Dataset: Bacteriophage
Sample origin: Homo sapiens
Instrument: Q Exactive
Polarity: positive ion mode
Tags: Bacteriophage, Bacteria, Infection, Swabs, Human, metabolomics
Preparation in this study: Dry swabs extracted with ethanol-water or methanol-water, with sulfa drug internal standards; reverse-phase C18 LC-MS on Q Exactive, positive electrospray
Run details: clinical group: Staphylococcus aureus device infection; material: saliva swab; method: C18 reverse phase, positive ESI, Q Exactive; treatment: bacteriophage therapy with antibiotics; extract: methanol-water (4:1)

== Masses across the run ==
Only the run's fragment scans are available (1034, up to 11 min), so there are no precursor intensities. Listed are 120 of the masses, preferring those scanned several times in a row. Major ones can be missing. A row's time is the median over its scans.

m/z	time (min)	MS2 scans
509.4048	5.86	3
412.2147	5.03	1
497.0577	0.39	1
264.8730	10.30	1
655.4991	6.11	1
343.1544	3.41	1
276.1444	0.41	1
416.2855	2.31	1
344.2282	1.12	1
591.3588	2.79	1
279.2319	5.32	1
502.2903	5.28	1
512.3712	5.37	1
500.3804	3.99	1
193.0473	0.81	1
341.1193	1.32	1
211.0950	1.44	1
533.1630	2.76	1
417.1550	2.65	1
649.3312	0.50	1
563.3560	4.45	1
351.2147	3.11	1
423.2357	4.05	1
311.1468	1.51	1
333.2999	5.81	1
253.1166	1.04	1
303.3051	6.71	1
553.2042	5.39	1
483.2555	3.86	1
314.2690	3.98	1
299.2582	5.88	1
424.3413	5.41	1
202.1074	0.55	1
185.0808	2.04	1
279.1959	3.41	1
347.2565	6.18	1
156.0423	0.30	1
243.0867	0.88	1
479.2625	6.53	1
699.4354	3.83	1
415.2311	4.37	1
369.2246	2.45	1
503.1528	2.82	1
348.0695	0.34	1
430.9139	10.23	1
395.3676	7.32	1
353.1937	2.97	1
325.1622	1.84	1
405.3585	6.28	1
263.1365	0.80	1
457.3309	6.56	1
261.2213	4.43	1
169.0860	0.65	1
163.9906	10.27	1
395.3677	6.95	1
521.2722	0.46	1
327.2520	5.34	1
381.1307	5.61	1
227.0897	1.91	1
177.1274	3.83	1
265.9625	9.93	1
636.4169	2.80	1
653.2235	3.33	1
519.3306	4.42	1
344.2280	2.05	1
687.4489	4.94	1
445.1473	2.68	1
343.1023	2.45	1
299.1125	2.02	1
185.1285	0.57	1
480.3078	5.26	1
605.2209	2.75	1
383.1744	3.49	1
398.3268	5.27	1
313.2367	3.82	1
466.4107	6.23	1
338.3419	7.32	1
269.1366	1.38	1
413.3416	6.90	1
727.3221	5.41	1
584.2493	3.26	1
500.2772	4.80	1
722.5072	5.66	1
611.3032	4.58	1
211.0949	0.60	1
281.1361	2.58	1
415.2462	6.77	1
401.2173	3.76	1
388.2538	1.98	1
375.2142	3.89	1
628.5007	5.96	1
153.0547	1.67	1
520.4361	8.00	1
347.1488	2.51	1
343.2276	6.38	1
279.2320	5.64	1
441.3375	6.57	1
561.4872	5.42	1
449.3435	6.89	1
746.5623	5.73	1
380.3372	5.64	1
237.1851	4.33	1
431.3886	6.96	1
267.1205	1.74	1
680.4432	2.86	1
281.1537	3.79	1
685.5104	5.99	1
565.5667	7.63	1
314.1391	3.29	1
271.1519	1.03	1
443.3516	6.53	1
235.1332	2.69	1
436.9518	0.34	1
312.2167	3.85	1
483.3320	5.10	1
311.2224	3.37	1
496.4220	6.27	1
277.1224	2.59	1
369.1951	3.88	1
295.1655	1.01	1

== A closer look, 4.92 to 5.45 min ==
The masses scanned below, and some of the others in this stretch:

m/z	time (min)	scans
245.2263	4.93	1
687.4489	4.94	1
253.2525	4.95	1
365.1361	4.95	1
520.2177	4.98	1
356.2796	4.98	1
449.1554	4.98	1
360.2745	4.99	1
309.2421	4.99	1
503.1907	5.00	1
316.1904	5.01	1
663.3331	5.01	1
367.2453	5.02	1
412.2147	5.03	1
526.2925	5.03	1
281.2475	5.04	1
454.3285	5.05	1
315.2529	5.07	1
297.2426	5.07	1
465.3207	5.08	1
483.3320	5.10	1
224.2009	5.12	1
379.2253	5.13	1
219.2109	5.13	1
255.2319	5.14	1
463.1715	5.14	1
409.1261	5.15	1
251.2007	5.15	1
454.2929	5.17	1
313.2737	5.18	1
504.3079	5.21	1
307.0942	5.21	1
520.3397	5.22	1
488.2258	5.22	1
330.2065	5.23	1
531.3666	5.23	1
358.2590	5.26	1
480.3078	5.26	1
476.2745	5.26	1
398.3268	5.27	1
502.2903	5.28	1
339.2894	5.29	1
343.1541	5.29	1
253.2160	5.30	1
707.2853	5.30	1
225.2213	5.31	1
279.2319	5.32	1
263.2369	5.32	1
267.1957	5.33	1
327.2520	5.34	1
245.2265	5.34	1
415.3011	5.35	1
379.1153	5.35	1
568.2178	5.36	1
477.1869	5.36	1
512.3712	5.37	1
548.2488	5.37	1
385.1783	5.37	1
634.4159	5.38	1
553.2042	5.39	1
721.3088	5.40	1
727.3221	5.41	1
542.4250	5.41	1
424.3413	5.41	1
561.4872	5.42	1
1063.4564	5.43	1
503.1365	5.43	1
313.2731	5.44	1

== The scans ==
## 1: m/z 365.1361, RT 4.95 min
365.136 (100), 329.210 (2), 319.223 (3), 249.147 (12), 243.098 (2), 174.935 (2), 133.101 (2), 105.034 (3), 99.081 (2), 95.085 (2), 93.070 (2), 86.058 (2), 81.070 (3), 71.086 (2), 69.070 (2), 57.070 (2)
Best ion formula, uncertain: C20H22NaO5+. This ion alone may not settle the call.

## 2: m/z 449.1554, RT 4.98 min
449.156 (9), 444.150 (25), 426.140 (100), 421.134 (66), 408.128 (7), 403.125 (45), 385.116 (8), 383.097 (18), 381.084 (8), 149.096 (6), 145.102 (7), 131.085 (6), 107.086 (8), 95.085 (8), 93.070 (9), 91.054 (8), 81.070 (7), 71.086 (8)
By mass alone: 149.096 C10H13O+, 131.085 C10H11+, 107.086 C8H11+, 95.085 C7H11+, 93.070 C7H9+, 91.054 C7H7+, 81.070 C6H9+, 71.086 C5H11+.

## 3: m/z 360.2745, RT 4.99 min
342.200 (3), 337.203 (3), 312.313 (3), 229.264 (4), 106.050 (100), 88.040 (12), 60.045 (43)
Likely formula C19H37NO5 ([M+H]+, ion C19H38NO5+). Estimated probability 0.97. Class: Carboxylic acids and derivatives.
Chance of each structure for C19H37NO5 [M+H]+:
  O=C(CCCCCCCCCCCCCCCO)NC(CO)C(=O)O (in silico) (0.10)
  3-hydroxyhexadecanoyl serine, CCCCCCCCCCCCCC(O)CC(=O)NC(CO)C(=O)O (in silico) (0.04)
  other (0.86)
Annotated peaks:
  60.045 = C2H6NO+
  88.040 = C3H6NO2+
  106.050 = C3H8NO3+

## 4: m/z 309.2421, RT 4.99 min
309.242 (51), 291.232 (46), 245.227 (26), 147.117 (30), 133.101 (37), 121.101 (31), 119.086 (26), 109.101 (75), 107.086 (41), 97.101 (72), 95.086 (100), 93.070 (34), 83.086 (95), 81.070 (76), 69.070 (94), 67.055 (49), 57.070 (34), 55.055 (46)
Ion formula C19H33O3+; adduct and structure open. Estimated probability 1.00.
Annotated peaks:
  55.055 = C4H7+
  57.070 = C4H9+
  67.055 = C5H7+
  69.070 = C5H9+
  81.070 = C6H9+
  83.086 = C6H11+
  93.070 = C7H9+
  95.086 = C7H11+
  97.101 = C7H13+
  107.086 = C8H11+
  109.101 = C8H13+
  119.086 = C9H11+
  121.101 = C9H13+
  133.101 = C10H13+
  147.117 = C11H15+
  245.227 = C18H29+
  291.232 = C19H31O2+
  309.242 = precursor

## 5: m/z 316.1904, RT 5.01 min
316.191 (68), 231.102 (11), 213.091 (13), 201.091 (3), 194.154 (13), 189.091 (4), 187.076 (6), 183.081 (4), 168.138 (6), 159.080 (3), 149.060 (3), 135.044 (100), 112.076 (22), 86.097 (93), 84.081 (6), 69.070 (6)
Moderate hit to piperettine, O=C(CCCCC=Cc1ccc2c(c1)OCO2)N1CCCCC1; C19H25NO3 as [M+H]+. The formula is firmer than the structure.
Annotated peaks:
  84.081 = C5H10N+
  86.097 = C5H12N+
  112.076 = C6H10NO+
  135.044 = C8H7O2+
  187.076 = C12H11O2+
  189.091 = C12H13O2+
  194.154 = C12H20NO+
  213.091 = C14H13O2+
  231.102 = C14H15O3+
  316.191 = precursor

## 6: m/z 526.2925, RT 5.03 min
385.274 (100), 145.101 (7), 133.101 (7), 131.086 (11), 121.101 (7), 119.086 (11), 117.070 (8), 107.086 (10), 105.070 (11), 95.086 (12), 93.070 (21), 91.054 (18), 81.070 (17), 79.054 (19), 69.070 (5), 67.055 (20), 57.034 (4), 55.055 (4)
[M+H]+ of LPE 22:6, C27H44NO7P (rule-based lipid annotation). Double-bond position and branching are not determined.
Annotated peaks:
  55.055 = C4H7+
  57.034 = C3H5O+
  67.055 = C5H7+
  69.070 = C5H9+
  79.054 = C6H7+
  81.070 = C6H9+
  91.054 = C7H7+
  93.070 = C7H9+
  95.086 = C7H11+
  105.070 = C8H9+
  107.086 = C8H11+
  117.070 = C9H9+
  119.086 = C9H11+
  121.101 = C9H13+
  131.086 = C10H11+
  133.101 = C10H13+
  145.101 = C11H13+
  385.274 = C25H37O3+

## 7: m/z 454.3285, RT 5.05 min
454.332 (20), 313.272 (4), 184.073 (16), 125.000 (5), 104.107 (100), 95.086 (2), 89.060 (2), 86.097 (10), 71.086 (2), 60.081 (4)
Likely the lipid LPC O-14:0 (C22H48NO6P, [M+H]+). Estimated probability 0.80.
Annotated peaks:
  60.081 = C3H10N+
  86.097 = C5H12N+
  104.107 = C5H14NO+
  125.000 = C2H6O4P+
  184.073 = C5H15NO4P+
  454.332 = precursor

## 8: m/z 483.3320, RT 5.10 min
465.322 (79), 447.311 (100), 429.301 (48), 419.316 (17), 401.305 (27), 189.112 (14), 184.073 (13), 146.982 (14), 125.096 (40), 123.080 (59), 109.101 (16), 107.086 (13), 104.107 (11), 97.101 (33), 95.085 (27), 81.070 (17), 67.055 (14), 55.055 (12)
Ion formula C27H47O7+; adduct and structure open. Estimated probability 0.98.
Annotated peaks:
  55.055 = C4H7+
  67.055 = C5H7+
  81.070 = C6H9+
  95.085 = C7H11+
  97.101 = C7H13+
  107.086 = C8H11+
  109.101 = C8H13+
  123.080 = C8H11O+
  125.096 = C8H13O+
  189.112 = C9H17O4+
  401.305 = C26H41O3+
  419.316 = C26H43O4+
  429.301 = C27H41O4+
  447.311 = C27H43O5+
  465.322 = C27H45O6+

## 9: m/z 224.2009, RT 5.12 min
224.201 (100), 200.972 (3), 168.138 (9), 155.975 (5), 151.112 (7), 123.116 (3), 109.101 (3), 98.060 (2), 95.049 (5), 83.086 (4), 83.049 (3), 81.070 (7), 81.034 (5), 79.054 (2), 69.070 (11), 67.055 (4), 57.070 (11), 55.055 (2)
Level 2: Pellitorine | C14H25NO | [M+H]+ | CCCCCC=CC=CC(=O)NCC(C)C.
Annotated peaks:
  55.055 = C4H7+
  57.070 = C4H9+
  67.055 = C5H7+
  69.070 = C5H9+
  79.054 = C6H7+
  81.034 = C5H5O+
  81.070 = C6H9+
  83.049 = C5H7O+
  83.086 = C6H11+
  95.049 = C6H7O+
  98.060 = C5H8NO+
  109.101 = C8H13+
  123.116 = C9H15+
  151.112 = C10H15O+
  168.138 = C10H18NO+
  224.201 = precursor

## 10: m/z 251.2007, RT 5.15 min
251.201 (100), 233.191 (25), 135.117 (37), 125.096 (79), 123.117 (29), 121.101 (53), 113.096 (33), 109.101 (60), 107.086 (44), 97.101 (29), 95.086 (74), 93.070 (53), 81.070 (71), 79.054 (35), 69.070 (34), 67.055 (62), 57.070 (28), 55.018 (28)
Ion formula C16H27O2+; adduct and structure open. Estimated probability 1.00.
Annotated peaks:
  55.018 = C3H3O+
  57.070 = C4H9+
  67.055 = C5H7+
  69.070 = C5H9+
  79.054 = C6H7+
  81.070 = C6H9+
  93.070 = C7H9+
  95.086 = C7H11+
  97.101 = C7H13+
  107.086 = C8H11+
  109.101 = C8H13+
  113.096 = C7H13O+
  121.101 = C9H13+
  123.117 = C9H15+
  125.096 = C8H13O+
  135.117 = C10H15+
  233.191 = C16H25O+
  251.201 = precursor

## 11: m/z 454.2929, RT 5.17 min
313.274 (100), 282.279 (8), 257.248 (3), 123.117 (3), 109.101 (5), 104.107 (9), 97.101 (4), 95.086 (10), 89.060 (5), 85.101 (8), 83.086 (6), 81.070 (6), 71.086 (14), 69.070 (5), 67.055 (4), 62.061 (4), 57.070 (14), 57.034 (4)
[M+H]+ of LPE 16:0, C21H44NO7P (rule-based lipid annotation).
Annotated peaks:
  57.034 = C3H5O+
  57.070 = C4H9+
  69.070 = C5H9+
  71.086 = C5H11+
  81.070 = C6H9+
  83.086 = C6H11+
  85.101 = C6H13+
  89.060 = C4H9O2+
  95.086 = C7H11+
  97.101 = C7H13+
  109.101 = C8H13+
  282.279 = C18H36NO+
  313.274 = C19H37O3+

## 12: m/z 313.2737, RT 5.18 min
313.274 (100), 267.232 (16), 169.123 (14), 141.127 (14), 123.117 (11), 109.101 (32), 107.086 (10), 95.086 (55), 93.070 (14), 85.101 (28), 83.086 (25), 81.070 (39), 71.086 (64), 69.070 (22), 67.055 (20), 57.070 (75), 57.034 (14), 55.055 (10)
Ion formula C19H37O3+; adduct and structure open. Estimated probability 1.00. Class: Glycerolipids. May be an in-source fragment.
Annotated peaks:
  55.055 = C4H7+
  57.034 = C3H5O+
  57.070 = C4H9+
  67.055 = C5H7+
  69.070 = C5H9+
  71.086 = C5H11+
  81.070 = C6H9+
  83.086 = C6H11+
  85.101 = C6H13+
  93.070 = C7H9+
  95.086 = C7H11+
  107.086 = C8H11+
  109.101 = C8H13+
  123.117 = C9H15+
  141.127 = C9H17O+
  169.123 = C10H17O2+
  267.232 = C17H31O2+
  313.274 = precursor

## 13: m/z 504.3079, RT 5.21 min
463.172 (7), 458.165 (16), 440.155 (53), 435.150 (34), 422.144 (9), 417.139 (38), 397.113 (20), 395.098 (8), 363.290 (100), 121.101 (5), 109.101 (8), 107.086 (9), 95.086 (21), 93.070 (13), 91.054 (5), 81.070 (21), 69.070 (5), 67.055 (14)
lysophosphatidylethanolamine; LPE 20:3; C25H46NO7P; [M+H]+.
Annotated peaks:
  67.055 = C5H7+
  69.070 = C5H9+
  81.070 = C6H9+
  91.054 = C7H7+
  93.070 = C7H9+
  95.086 = C7H11+
  107.086 = C8H11+
  109.101 = C8H13+
  121.101 = C9H13+
  363.290 = C23H39O3+

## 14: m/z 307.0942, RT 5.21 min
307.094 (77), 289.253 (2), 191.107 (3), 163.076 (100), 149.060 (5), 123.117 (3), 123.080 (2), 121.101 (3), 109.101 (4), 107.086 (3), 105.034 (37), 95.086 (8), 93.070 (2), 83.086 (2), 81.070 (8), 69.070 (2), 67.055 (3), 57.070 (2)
Likely formula C17H16O4 ([M+Na]+, ion C17H16NaO4+). Estimated probability 0.90.
Chance of each structure for C17H16O4 [M+Na]+:
  CC(COC(=O)c1ccccc1)OC(=O)c1ccccc1 (0.47)
  3-benzoyloxypropyl benzoate, O=C(OCCCOC(=O)c1ccccc1)c1ccccc1 (0.14)
  other (0.39)
Annotated peaks:
  81.070 = C6H9+
  95.086 = C7H11+
  105.034 = C7H5O+
  149.060 = C9H9O2+
  163.076 = C10H11O2+
  307.094 = precursor

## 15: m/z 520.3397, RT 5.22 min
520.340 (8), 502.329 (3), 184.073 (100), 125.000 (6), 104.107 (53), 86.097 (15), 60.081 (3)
Fragments are those of a lysophosphatidylcholine. Mass fits LPC 18:2, C26H50NO7P, as [M+H]+.
Annotated peaks:
  86.097 = C5H12N+
  104.107 = C5H14NO+
  125.000 = C2H6O4P+
  184.073 = C5H15NO4P+
  520.340 = precursor

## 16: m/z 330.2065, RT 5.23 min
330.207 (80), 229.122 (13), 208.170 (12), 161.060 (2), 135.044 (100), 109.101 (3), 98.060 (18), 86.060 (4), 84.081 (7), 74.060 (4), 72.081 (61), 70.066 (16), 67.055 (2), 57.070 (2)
[M+H]+ of C20H27NO3; best candidate, uncertain: Piperamide-C9:1, O=C(CCCCCCC=Cc1ccc2c(c1)OCO2)N1CCCC1. Estimated probability 0.66. Class: Benzodioxoles.
Chance of each structure for C20H27NO3 [M+H]+:
  Piperamide-C9:1, O=C(CCCCCCC=Cc1ccc2c(c1)OCO2)N1CCCC1 (0.66)
  other (0.34)
Annotated peaks:
  70.066 = C4H8N+
  72.081 = C4H10N+
  74.060 = C3H8NO+
  84.081 = C5H10N+
  98.060 = C5H8NO+
  135.044 = C8H7O2+
  208.170 = C13H22NO+
  229.122 = C15H17O2+
  330.207 = precursor

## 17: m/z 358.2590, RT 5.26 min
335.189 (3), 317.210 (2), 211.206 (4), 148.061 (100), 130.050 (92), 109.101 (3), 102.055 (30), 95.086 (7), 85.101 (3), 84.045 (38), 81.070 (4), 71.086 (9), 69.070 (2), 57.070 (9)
[M+H]+ of C19H35NO5; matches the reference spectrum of CCCCCCCCCCCCCC(=O)NC(CCC(=O)O)C(=O)O. The spectrum does not place double bonds or branches.
Annotated peaks:
  81.070 = C6H9+
  84.045 = C4H6NO+
  85.101 = C6H13+
  95.086 = C7H11+
  102.055 = C4H8NO2+
  109.101 = C8H13+
  130.050 = C5H8NO3+
  148.061 = C5H10NO4+
  211.206 = C14H27O+

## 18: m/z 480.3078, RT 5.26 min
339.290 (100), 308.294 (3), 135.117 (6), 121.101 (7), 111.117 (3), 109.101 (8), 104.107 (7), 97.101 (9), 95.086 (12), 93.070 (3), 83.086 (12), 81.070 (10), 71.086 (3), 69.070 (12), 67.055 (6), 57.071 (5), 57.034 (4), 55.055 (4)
[M+H]+ of LPE 18:1, C23H46NO7P (rule-based lipid annotation).
Annotated peaks:
  55.055 = C4H7+
  57.071 = C4H9+
  67.055 = C5H7+
  69.070 = C5H9+
  81.070 = C6H9+
  83.086 = C6H11+
  95.086 = C7H11+
  97.101 = C7H13+
  109.101 = C8H13+
  121.101 = C9H13+
  135.117 = C10H15+
  339.290 = C21H39O3+

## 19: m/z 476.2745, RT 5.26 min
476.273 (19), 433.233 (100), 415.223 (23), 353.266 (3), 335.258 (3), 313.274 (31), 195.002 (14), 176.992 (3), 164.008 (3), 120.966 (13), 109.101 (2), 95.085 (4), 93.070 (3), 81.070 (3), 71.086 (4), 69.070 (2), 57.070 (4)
LPE 16:0, C21H44NO7P, [M+Na]+ (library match). Class: lysophosphatidylethanolamine.
Annotated peaks:
  57.070 = C4H9+
  69.070 = C5H9+
  71.086 = C5H11+
  81.070 = C6H9+
  95.085 = C7H11+
  109.101 = C8H13+
  164.008 = C2H8NNaO4P+
  176.992 = C3H7NaO5P+
  195.002 = C3H9NaO6P+
  313.274 = C19H37O3+
  353.266 = C19H38NaO4+
  415.223 = C19H37NaO6P+
  433.233 = C19H39NaO7P+
  476.273 = precursor

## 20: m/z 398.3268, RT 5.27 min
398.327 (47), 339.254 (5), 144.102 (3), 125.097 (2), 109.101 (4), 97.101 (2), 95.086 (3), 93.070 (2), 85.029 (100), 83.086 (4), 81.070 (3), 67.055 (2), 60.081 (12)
acylcarnitine; CAR 16:1; C23H43NO4; [M+H]+.
Annotated peaks:
  60.081 = C3H10N+
  85.029 = C4H5O2+
  109.101 = C8H13+
  339.254 = C20H35O4+
  398.327 = precursor

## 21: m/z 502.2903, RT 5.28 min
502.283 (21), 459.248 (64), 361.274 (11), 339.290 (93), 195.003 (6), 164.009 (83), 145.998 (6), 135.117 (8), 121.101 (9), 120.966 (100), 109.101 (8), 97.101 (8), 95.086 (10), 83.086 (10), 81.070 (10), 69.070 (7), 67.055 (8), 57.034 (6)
Comes out with scan 18, and together they fit one molecule, C23H46NO7P, as [M+H]+ there and [M+Na]+ here. The ion is then C23H46NNaO7P+.
Annotated peaks:
  57.034 = C3H5O+
  67.055 = C5H7+
  69.070 = C5H9+
  81.070 = C6H9+
  83.086 = C6H11+
  95.086 = C7H11+
  97.101 = C7H13+
  109.101 = C8H13+
  121.101 = C9H13+
  135.117 = C10H15+
  145.998 = C2H6NNaO3P+
  164.009 = C2H8NNaO4P+
  195.003 = C3H9NaO6P+
  339.290 = C21H39O3+
  459.248 = C21H41NaO7P+

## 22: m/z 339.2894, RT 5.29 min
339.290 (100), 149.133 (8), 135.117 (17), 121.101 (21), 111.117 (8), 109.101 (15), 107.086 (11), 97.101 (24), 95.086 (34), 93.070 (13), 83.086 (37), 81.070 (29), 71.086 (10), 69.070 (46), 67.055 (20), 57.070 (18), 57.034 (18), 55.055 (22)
Ion formula C21H39O3+; adduct and structure open. Estimated probability 1.00. Class: Glycerolipids.
Annotated peaks:
  55.055 = C4H7+
  57.034 = C3H5O+
  57.070 = C4H9+
  67.055 = C5H7+
  69.070 = C5H9+
  71.086 = C5H11+
  81.070 = C6H9+
  83.086 = C6H11+
  93.070 = C7H9+
  95.086 = C7H11+
  97.101 = C7H13+
  107.086 = C8H11+
  109.101 = C8H13+
  111.117 = C8H15+
  121.101 = C9H13+
  135.117 = C10H15+
  149.133 = C11H17+
  339.290 = precursor

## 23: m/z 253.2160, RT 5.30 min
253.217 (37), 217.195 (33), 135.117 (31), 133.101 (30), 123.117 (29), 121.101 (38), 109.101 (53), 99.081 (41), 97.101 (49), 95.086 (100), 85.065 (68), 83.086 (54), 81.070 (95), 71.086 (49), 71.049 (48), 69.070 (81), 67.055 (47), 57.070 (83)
Level 3: related to FA 18:1, with -C2H6 (-30.0470 Da). So [M+H]+ of C16H28O2. Treat the relationship as a lead only.
Annotated peaks:
  57.070 = C4H9+
  67.055 = C5H7+
  69.070 = C5H9+
  71.049 = C4H7O+
  71.086 = C5H11+
  81.070 = C6H9+
  83.086 = C6H11+
  85.065 = C5H9O+
  95.086 = C7H11+
  97.101 = C7H13+
  99.081 = C6H11O+
  109.101 = C8H13+
  121.101 = C9H13+
  123.117 = C9H15+
  133.101 = C10H13+
  135.117 = C10H15+
  217.195 = C16H25+
  253.217 = precursor

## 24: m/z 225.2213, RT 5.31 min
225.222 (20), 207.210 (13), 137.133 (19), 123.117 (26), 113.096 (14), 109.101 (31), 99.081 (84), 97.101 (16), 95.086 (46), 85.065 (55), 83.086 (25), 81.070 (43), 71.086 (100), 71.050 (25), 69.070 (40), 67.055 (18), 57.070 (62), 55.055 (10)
Ion formula C15H29O+; adduct and structure open. Estimated probability 1.00.
Annotated peaks:
  55.055 = C4H7+
  57.070 = C4H9+
  67.055 = C5H7+
  69.070 = C5H9+
  71.050 = C4H7O+
  71.086 = C5H11+
  81.070 = C6H9+
  83.086 = C6H11+
  85.065 = C5H9O+
  95.086 = C7H11+
  97.101 = C7H13+
  99.081 = C6H11O+
  109.101 = C8H13+
  113.096 = C7H13O+
  123.117 = C9H15+
  137.133 = C10H17+
  207.210 = C15H27+
  225.222 = precursor

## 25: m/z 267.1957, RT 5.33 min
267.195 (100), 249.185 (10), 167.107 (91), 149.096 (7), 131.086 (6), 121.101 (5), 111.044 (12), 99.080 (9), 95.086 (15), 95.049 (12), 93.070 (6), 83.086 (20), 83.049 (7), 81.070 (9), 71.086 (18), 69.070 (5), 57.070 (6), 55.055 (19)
Ion formula C16H27O3+; adduct and structure open. Estimated probability 1.00.
Annotated peaks:
  55.055 = C4H7+
  57.070 = C4H9+
  69.070 = C5H9+
  71.086 = C5H11+
  81.070 = C6H9+
  83.049 = C5H7O+
  83.086 = C6H11+
  93.070 = C7H9+
  95.049 = C6H7O+
  95.086 = C7H11+
  99.080 = C6H11O+
  111.044 = C6H7O2+
  121.101 = C9H13+
  131.086 = C10H11+
  149.096 = C10H13O+
  167.107 = C10H15O2+
  249.185 = C16H25O2+
  267.195 = precursor

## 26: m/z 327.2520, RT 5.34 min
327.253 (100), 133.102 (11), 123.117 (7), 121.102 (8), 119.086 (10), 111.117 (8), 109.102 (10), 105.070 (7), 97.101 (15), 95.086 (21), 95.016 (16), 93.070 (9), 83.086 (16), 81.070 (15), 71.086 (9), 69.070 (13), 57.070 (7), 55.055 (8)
Best ion formula, uncertain: C19H35O4+. Estimated probability 0.74.
Annotated peaks:
  55.055 = C4H7+
  57.070 = C4H9+
  69.070 = C5H9+
  71.086 = C5H11+
  81.070 = C6H9+
  83.086 = C6H11+
  93.070 = C7H9+
  95.086 = C7H11+
  97.101 = C7H13+
  105.070 = C8H9+
  109.102 = C8H13+
  111.117 = C8H15+
  119.086 = C9H11+
  121.102 = C9H13+
  123.117 = C9H15+
  133.102 = C10H13+
  327.253 = precursor

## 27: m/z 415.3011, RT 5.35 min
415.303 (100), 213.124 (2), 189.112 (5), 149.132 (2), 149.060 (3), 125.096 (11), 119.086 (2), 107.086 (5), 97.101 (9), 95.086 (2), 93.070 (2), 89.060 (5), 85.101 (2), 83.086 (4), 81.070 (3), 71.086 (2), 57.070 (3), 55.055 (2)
By mass alone: 149.132 C11H17+, 125.096 C8H13O+, 119.086 C9H11+, 107.086 C8H11+, 97.101 C7H13+, 95.086 C7H11+, 93.070 C7H9+, 89.060 C4H9O2+, 85.101 C6H13+, 83.086 C6H11+, 81.070 C6H9+, 71.086 C5H11+, 57.070 C4H9+, 55.055 C4H7+.

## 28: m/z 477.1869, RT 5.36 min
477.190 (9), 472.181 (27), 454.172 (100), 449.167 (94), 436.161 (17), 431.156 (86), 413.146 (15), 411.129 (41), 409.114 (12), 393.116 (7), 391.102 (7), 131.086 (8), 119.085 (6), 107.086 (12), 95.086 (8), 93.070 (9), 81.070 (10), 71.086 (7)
By mass alone: 131.086 C10H11+, 119.085 C9H11+, 107.086 C8H11+, 95.086 C7H11+, 93.070 C7H9+, 81.070 C6H9+, 71.086 C5H11+.

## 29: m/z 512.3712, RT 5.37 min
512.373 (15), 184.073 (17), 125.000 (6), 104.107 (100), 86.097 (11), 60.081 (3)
Ion formula C25H55NO7P+; adduct and structure open. Estimated probability 0.94. Class: Glycerophospholipids.
Annotated peaks:
  86.097 = C5H12N+
  104.107 = C5H14NO+
  125.000 = C2H6O4P+
  184.073 = C5H15NO4P+
  512.373 = precursor

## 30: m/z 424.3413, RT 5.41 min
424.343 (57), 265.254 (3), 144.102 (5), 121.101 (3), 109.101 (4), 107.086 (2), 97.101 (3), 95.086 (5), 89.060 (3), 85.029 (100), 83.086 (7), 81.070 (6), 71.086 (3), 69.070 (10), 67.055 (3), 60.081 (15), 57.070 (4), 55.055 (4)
Ion formula C25H46NO4+; adduct and structure open. Estimated probability 1.00. Class: Fatty Acyls.
Annotated peaks:
  60.081 = C3H10N+
  69.070 = C5H9+
  81.070 = C6H9+
  83.086 = C6H11+
  85.029 = C4H5O2+
  95.086 = C7H11+
  109.101 = C8H13+
  144.102 = C7H14NO2+
  424.343 = precursor

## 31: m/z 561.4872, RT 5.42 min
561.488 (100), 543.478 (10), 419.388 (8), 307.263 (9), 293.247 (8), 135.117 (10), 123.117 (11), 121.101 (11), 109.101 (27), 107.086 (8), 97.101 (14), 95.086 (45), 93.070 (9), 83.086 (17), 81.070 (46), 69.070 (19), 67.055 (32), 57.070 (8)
Ion formula C36H65O4+; adduct and structure open. Estimated probability 1.00.
Annotated peaks:
  57.070 = C4H9+
  67.055 = C5H7+
  69.070 = C5H9+
  81.070 = C6H9+
  83.086 = C6H11+
  93.070 = C7H9+
  95.086 = C7H11+
  97.101 = C7H13+
  107.086 = C8H11+
  109.101 = C8H13+
  121.101 = C9H13+
  123.117 = C9H15+
  135.117 = C10H15+
  293.247 = C19H33O2+
  307.263 = C20H35O2+
  419.388 = C28H51O2+
  543.478 = C36H63O3+
  561.488 = precursor

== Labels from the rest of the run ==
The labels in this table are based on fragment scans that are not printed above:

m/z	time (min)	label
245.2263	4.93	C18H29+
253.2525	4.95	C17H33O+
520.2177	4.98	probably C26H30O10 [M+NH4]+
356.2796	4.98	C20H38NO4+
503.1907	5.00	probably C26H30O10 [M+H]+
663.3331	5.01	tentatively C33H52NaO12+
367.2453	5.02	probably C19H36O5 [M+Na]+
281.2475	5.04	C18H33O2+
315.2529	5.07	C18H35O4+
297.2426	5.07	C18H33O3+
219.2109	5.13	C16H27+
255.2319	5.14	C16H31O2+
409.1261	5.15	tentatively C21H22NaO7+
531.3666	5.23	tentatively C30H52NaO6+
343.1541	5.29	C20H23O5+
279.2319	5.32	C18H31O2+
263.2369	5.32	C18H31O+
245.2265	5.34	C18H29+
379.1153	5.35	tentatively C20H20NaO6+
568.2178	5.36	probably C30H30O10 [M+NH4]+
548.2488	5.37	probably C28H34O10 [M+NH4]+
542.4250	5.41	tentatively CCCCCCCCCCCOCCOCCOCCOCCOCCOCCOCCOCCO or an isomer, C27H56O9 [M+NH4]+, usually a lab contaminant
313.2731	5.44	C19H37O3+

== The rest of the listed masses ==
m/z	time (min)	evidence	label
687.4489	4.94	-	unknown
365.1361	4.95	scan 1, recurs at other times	tentatively C20H22NaO5+ (perhaps background, or a peak's tail)
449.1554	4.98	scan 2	unknown
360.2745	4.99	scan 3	probably C19H37NO5 [M+H]+
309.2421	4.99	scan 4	C19H33O3+
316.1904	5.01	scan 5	tentatively piperettine or an isomer, C19H25NO3 [M+H]+
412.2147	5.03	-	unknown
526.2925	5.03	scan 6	LPE 22:6, C27H44NO7P [M+H]+
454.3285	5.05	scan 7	likely LPC O-14:0, C22H48NO6P [M+H]+
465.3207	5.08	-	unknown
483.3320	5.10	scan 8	C27H47O7+
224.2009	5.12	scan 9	putatively Pellitorine, C14H25NO [M+H]+
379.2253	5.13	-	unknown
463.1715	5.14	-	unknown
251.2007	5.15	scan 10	C16H27O2+
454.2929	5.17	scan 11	LPE 16:0, C21H44NO7P [M+H]+
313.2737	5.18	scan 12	C19H37O3+
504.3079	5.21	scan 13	LPE 20:3, C25H46NO7P [M+H]+
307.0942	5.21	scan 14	probably C17H16O4 [M+Na]+
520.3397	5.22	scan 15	LPC 18:2, C26H50NO7P [M+H]+
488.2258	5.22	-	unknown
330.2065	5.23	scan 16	tentatively Piperamide-C9:1, C20H27NO3 [M+H]+
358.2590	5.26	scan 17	putatively CCCCCCCCCCCCCC(=O)NC(CCC(=O)O)C(=O)O or an isomer, C19H35NO5 [M+H]+
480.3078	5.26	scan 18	LPE 18:1, C23H46NO7P [M+H]+
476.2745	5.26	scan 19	putatively LPE 16:0, C21H44NO7P [M+Na]+
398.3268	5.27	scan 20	CAR 16:1, C23H43NO4 [M+H]+
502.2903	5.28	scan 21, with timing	probably [M+Na]+ of the molecule that gives 480.3078 (LPE 18:1)
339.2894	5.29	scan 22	C21H39O3+
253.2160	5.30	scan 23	probably C16H28O2 [M+H]+
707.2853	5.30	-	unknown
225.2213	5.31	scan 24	C15H29O+
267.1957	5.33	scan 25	C16H27O3+
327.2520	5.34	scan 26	tentatively C19H35O4+
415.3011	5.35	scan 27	unknown
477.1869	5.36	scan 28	unknown
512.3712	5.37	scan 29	C25H55NO7P+
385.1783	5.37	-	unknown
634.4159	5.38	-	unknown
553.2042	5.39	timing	probably [M+Na]+ of the molecule that gives 548.2488 (C28H34O10)
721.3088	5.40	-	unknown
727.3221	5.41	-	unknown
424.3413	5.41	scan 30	C25H46NO4+
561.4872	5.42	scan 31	C36H65O4+
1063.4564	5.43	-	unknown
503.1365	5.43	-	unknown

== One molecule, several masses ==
- At 5.26 min, 2 masses probably come from one molecule, LPE 18:1 (C23H46NO7P): 480.3078 [M+H]+ and 502.2903 [M+Na]+.
- At 5.37 min, 2 masses probably come from one molecule, C28H34O10: 548.2488 [M+NH4]+ and 553.2042 [M+Na]+.